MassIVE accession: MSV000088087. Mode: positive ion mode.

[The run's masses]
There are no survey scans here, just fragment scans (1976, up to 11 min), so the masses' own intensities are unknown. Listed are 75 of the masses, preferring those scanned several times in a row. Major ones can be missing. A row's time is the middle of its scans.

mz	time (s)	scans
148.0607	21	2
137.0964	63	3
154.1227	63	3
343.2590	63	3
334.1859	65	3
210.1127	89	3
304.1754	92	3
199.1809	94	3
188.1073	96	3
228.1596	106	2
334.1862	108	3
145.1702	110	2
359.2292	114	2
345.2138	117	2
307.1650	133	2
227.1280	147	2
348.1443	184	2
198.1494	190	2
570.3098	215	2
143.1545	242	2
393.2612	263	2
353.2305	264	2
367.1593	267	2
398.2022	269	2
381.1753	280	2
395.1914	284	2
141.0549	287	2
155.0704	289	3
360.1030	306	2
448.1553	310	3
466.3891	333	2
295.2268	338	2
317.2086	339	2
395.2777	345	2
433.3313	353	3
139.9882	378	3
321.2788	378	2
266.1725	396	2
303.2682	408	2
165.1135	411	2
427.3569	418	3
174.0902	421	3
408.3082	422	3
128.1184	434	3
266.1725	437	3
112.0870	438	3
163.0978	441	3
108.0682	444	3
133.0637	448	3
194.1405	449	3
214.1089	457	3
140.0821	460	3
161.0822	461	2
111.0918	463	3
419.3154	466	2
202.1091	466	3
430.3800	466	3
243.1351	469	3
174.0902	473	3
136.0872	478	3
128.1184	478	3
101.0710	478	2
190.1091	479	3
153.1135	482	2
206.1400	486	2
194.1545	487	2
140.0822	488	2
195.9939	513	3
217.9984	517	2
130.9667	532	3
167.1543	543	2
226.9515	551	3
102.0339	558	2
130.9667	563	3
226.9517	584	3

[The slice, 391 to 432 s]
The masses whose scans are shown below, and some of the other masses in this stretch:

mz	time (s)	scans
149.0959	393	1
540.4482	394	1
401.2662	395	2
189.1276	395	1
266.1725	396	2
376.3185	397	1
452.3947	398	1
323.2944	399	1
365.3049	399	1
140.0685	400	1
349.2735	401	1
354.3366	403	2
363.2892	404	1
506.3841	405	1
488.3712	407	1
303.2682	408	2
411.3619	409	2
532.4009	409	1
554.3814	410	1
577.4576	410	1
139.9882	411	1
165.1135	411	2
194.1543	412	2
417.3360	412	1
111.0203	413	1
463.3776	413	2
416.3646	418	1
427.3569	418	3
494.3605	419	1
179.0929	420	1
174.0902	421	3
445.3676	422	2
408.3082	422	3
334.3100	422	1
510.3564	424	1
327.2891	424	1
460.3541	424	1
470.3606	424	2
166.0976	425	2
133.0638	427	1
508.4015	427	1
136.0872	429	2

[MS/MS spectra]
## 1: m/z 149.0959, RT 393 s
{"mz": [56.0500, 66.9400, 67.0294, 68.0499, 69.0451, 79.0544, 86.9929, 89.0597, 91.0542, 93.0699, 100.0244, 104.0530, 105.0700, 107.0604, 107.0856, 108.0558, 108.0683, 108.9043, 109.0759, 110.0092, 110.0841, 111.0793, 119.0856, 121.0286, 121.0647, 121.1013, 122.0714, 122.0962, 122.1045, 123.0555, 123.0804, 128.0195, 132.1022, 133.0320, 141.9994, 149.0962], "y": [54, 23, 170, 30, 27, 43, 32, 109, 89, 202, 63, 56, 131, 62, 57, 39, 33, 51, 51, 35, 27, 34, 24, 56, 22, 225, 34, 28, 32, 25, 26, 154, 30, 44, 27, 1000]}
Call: Ion formula C10H13O+; adduct and structure open.

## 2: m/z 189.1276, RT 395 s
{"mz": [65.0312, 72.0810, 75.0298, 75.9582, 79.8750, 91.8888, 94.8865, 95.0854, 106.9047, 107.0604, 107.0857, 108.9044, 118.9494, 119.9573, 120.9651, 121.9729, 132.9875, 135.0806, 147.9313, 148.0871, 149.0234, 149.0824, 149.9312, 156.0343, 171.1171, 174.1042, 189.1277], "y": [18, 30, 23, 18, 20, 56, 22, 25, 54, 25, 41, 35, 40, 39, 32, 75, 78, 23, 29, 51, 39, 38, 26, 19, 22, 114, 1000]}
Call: Tentative composition C13H17O+. This spectrum alone may not be enough to confirm it.

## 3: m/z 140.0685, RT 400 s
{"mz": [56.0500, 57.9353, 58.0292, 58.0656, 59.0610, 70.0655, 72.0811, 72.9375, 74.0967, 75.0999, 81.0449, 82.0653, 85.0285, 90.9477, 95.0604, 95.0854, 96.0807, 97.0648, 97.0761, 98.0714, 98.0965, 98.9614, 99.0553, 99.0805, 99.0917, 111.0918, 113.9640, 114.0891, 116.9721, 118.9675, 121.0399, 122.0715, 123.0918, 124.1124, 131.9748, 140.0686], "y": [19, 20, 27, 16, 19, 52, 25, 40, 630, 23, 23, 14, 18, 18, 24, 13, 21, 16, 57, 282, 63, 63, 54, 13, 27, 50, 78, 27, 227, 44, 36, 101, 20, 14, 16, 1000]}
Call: Low-mass fragments fit 99.0553 C4H7N2O+, 98.0714 C4H8N3+, 70.0655 C4H8N+. Formula: undetermined. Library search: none.

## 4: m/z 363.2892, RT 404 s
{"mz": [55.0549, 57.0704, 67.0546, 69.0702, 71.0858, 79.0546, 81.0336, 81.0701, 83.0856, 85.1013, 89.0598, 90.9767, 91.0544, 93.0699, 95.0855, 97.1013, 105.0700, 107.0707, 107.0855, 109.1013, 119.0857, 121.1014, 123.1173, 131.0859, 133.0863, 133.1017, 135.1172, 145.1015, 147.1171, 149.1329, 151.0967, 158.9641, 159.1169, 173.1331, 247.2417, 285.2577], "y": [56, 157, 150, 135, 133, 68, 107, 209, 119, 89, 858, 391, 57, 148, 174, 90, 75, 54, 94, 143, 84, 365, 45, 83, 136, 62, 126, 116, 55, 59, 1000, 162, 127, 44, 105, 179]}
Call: Tentative composition C23H39O3+. This ion alone may not settle the call. Estimated probability 0.84.
Fragment ions: 55.0549: C4H7+ | 57.0704: C4H9+ | 67.0546: C5H7+ | 69.0702: C5H9+ | 71.0858: C5H11+ | 79.0546: C6H7+ | 81.0336: C5H5O+ | 81.0701: C6H9+ | 83.0856: C6H11+ | 85.1013: C6H13+ | 91.0544: C7H7+ | 93.0699: C7H9+ | 95.0855: C7H11+ | 97.1013: C7H13+ | 105.0700: C8H9+ | 107.0707: C4H11O3+ | 107.0855: C8H11+ | 109.1013: C8H13+ | 119.0857: C9H11+ | 121.1014: C9H13+ | 123.1173: C9H15+ | 131.0859: C10H11+ | 133.1017: C10H13+ | 135.1172: C10H15+ | 145.1015: C11H13+ | 147.1171: C11H15+ | 149.1329: C11H17+ | 159.1169: C12H15+ | 173.1331: C13H17+ loss of C10H22O3 | 247.2417: C18H31+ loss of C5H8O3 | 285.2577: C21H33+ loss of C2H6O3

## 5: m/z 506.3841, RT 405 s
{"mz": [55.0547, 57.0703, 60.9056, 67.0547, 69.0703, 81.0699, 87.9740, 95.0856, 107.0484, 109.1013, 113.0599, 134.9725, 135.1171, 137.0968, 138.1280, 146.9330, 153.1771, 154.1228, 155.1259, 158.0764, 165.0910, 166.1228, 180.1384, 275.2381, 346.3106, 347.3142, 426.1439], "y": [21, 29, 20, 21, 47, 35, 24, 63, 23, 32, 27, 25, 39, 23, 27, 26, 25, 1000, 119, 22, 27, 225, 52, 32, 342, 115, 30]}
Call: Tentative composition C30H52NO5+. Estimated probability 0.83.
Fragment ions: 69.0703: C5H9+ | 95.0856: C7H11+ | 154.1228: C9H16NO+ | 166.1228: C10H16NO+ | 180.1384: C11H18NO+ | 346.3106: C23H40NO+ loss of C7H12O4

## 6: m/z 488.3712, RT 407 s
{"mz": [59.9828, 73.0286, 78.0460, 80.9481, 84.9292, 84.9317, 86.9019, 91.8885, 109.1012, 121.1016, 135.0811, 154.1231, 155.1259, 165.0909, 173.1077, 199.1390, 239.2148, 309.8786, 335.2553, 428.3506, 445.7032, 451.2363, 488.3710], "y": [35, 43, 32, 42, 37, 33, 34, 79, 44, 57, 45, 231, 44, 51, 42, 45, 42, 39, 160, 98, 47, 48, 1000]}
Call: Precursor loses C2H4O2 to 428.3506. Low-mass fragments fit 173.1077 C11H13N2+, 154.1231 C9H16NO+, 121.1016 C9H13+, 109.1012 C8H13+, 73.0286 C3H5O2+. Formula: undetermined. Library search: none.

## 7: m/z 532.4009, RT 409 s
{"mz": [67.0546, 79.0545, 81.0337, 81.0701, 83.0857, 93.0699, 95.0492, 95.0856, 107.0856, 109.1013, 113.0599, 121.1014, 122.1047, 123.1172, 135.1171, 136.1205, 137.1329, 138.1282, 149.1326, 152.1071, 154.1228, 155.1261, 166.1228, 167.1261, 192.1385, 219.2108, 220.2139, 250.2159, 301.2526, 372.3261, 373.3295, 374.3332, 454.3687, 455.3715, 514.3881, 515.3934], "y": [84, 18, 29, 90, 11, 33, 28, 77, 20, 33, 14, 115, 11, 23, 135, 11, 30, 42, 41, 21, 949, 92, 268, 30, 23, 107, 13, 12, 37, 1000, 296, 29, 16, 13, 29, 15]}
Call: Ion C32H54NO5+, likely [M+H]+ of C32H53NO5; structure open. Estimated probability 0.87.
Fragment ions: 67.0546: C5H7+ | 81.0701: C6H9+ | 95.0856: C7H11+ | 121.1014: C9H13+ | 135.1171: C10H15+ | 138.1282: C9H16N+ | 149.1326: C11H17+ | 154.1228: C9H16NO+ | 166.1228: C10H16NO+ | 219.2108: C16H27+ | 372.3261: C25H42NO+ loss of C7H12O4

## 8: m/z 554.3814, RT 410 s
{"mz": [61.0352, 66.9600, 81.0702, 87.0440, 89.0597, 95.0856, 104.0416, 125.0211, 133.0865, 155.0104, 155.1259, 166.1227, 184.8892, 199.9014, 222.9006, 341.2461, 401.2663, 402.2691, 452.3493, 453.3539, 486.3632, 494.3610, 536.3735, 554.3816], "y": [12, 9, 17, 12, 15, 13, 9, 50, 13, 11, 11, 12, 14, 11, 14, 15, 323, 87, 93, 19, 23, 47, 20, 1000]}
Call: Comes out with scan 7, and together they fit one molecule, C32H53NO5, as [M+H]+ there and [M+Na]+ here. That would make the ion C32H53NNaO5+.
Fragment ions: 81.0702: C6H9+ | 95.0856: C7H11+ | 125.0211: C4H6NaO3+ | 341.2461: C21H34NaO2+ | 401.2663: C23H38NaO4+ loss of C9H15NO | 452.3493: C28H47NNaO2+ loss of C4H6O3 | 494.3610: C30H49NNaO3+ loss of C2H4O2 | 554.3816: precursor

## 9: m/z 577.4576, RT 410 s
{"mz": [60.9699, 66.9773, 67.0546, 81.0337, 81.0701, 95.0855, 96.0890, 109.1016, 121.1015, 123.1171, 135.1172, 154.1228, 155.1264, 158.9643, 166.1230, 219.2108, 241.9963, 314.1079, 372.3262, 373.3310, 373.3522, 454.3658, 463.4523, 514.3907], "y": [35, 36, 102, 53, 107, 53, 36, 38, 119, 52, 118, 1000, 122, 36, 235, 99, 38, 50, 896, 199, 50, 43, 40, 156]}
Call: Tentative composition C34H61N2O5+. Estimated probability 0.74.
Fragment ions: 67.0546: C5H7+ | 81.0337: C5H5O+ | 81.0701: C6H9+ | 95.0855: C7H11+ | 121.1015: C9H13+ | 123.1171: C9H15+ | 135.1172: C10H15+ | 154.1228: C9H16NO+ | 166.1230: C10H16NO+ | 219.2108: C16H27+ | 372.3262: C25H42NO+ | 514.3907: C32H52NO4+

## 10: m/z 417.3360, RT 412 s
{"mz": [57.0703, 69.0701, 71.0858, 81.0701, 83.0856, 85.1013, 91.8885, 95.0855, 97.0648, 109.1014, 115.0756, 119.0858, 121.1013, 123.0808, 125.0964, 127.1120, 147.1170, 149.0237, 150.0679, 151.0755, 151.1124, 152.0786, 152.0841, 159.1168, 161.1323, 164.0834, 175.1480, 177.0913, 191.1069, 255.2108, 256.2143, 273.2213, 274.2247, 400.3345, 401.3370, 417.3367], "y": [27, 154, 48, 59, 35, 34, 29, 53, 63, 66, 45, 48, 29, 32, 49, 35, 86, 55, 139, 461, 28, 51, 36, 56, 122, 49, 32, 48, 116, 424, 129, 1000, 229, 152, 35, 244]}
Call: Likely Tigogenin, CC1CCC2(OC1)OC1CC3C4CCC5CC(O)CCC5(C)C4CCC3(C)C1C2C or a close isomer (C27H44O3, [M+H]+). Estimated probability 0.71. Class: Prenol lipids.
Fragment ions: 69.0701: C5H9+ | 71.0858: C5H11+ | 81.0701: C6H9+ | 95.0855: C7H11+ | 97.0648: C6H9O+ | 109.1014: C8H13+ | 115.0756: C6H11O2+ | 119.0858: C9H11+ | 125.0964: C8H13O+ | 147.1170: C11H15+ | 149.0237: C8H5O3+ | 150.0679: C9H10O2+• | 151.0755: C9H11O2+ | 159.1168: C12H15+ | 161.1323: C12H17+ | 177.0913: C11H13O2+ | 191.1069: C12H15O2+ | 255.2108: C19H27+ loss of C8H18O3 | 273.2213: C19H29O+ loss of C8H16O2 | 400.3345: C27H44O2+• | 417.3367: precursor
Possible structures for C27H44O3 [M+H]+ (probability): Tigogenin, CC1CCC2(OC1)OC1CC3C4CCC5CC(O)CCC5(C)C4CCC3(C)C1C2C (36%) | CC1CCC2(OC1)OC1CC3C4CCC5CCC(O)CC5(C)C4CCC3(C)C1C2C (21%) | CC1CCC2(OC1)OC1CC3C4CCC5CCCCC5(C)C4CC(O)C3(C)C1C2C (7%) | CC1=C(CCC(C)CO)OC2CC3C4CCC5CC(O)CCC5(C)C4CCC3(C)C12 (6%) | none of these (30%)

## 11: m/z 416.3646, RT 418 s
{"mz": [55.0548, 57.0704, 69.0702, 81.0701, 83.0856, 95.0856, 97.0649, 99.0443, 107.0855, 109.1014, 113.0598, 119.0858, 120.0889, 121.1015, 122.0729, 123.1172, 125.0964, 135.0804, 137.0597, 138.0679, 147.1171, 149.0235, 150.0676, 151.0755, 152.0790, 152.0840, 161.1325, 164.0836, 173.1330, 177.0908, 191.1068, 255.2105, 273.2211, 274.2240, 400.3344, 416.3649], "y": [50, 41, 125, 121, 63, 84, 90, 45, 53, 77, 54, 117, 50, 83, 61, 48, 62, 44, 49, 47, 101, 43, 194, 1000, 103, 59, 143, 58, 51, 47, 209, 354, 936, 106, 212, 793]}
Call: Low-mass fragments fit 173.1330 C13H17+, 161.1325 C12H17+, 151.0755 C9H11O2+, 147.1171 C11H15+, 125.0964 C8H13O+, 121.1015 C9H13+, 119.0858 C9H11+, 113.0598 C6H9O2+, 109.1014 C8H13+, 107.0855 C8H11+, 97.0649 C6H9O+, 95.0856 C7H11+, 83.0856 C6H11+, 81.0701 C6H9+, 69.0702 C5H9+. Formula: undetermined. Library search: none.

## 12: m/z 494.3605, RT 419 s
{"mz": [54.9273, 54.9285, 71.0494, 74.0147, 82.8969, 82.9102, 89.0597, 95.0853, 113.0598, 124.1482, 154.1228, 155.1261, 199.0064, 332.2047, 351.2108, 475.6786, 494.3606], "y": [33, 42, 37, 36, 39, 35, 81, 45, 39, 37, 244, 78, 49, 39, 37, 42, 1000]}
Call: Low-mass fragments fit 154.1228 C9H16NO+, 113.0598 C6H9O2+, 95.0853 C7H11+, 89.0597 C4H9O2+, 71.0494 C4H7O+. Commonly read as 89.0597 (polyethylene glycol unit), though other structures fit. Formula: undetermined. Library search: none.

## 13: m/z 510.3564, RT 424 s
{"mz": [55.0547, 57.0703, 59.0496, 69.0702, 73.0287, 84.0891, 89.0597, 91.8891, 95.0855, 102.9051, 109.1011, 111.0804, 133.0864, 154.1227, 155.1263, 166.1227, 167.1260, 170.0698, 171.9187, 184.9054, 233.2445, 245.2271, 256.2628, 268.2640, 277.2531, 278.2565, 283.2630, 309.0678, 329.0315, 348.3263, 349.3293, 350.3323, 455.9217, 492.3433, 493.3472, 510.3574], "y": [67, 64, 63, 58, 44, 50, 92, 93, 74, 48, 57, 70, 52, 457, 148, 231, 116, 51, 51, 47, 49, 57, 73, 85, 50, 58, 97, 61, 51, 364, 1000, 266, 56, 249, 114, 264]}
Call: Low-mass fragments fit 166.1227 C10H16NO+, 154.1227 C9H16NO+, 133.0864 C6H13O3+, 111.0804 C7H11O+, 109.1011 C8H13+, 95.0855 C7H11+, 89.0597 C4H9O2+, 69.0702 C5H9+, 59.0496 C3H7O+, 57.0703 C4H9+, 55.0547 C4H7+. Formula: undetermined. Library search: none.

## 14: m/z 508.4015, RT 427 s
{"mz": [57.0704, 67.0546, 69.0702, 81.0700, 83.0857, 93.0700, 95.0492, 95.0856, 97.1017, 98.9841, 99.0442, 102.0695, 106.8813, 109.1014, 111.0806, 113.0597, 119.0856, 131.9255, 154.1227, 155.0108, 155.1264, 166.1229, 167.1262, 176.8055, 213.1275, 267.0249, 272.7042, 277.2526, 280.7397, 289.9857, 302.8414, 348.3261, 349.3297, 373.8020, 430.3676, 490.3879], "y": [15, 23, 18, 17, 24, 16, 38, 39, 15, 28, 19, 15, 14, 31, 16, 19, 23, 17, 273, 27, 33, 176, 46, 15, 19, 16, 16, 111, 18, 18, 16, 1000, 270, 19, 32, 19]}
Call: Tentative composition C30H54NO5+. Estimated probability 0.73.
Fragment ions: 154.1227: C9H16NO+ | 166.1229: C10H16NO+ | 277.2526: C19H33O+ | 348.3261: C23H42NO+ loss of C7H12O4

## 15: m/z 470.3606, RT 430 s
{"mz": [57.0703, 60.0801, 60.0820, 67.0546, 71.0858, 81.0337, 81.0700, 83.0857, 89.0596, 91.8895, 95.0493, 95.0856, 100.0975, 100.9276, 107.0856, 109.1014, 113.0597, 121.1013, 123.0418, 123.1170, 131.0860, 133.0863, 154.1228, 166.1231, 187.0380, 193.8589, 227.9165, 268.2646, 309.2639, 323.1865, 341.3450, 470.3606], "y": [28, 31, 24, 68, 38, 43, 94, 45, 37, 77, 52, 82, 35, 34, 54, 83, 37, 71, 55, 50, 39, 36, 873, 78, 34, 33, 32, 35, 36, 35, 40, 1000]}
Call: Low-mass fragments fit 166.1231 C10H16NO+, 154.1228 C9H16NO+, 123.1170 C9H15+, 121.1013 C9H13+, 109.1014 C8H13+, 107.0856 C8H11+, 95.0856 C7H11+, 95.0493 C6H7O+, 83.0857 C6H11+, 81.0700 C6H9+, 67.0546 C5H7+. Formula: undetermined. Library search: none.

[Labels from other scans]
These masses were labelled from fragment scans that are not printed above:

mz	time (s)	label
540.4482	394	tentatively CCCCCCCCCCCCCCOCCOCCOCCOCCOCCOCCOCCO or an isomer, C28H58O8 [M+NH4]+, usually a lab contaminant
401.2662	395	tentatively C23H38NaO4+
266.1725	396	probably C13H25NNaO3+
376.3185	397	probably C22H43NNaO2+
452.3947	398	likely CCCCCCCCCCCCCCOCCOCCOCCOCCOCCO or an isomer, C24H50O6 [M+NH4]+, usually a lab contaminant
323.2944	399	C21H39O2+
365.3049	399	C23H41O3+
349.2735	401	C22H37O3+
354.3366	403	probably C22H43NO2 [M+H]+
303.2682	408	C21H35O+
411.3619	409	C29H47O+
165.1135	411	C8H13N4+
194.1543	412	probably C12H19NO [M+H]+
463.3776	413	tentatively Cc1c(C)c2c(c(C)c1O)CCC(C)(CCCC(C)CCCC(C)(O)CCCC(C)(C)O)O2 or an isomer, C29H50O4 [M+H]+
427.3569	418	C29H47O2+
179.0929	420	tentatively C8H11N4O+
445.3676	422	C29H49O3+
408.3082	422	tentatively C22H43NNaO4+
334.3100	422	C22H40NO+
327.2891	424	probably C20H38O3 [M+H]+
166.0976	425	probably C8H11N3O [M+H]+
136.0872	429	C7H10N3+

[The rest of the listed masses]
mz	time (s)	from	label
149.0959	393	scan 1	probably C10H13O+
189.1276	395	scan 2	tentatively C13H17O+
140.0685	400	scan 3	unknown
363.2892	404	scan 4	tentatively C23H39O3+
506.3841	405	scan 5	tentatively C30H52NO5+
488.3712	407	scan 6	unknown
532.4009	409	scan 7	probably C32H53NO5 [M+H]+
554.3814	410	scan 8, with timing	probably [M+Na]+ of the molecule that gives 532.4009 (C32H53NO5)
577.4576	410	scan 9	tentatively C34H61N2O5+
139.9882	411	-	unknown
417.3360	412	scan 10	likely Tigogenin or an isomer, C27H44O3 [M+H]+
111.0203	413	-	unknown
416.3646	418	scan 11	unknown
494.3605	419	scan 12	unknown
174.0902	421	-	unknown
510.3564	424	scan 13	unknown
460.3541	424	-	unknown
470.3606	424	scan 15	unknown
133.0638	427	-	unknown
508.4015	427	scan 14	tentatively C30H54NO5+

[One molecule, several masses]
- At 409 s, 2 masses probably come from one molecule, C32H53NO5: 532.4009 [M+H]+ and 554.3814 [M+Na]+.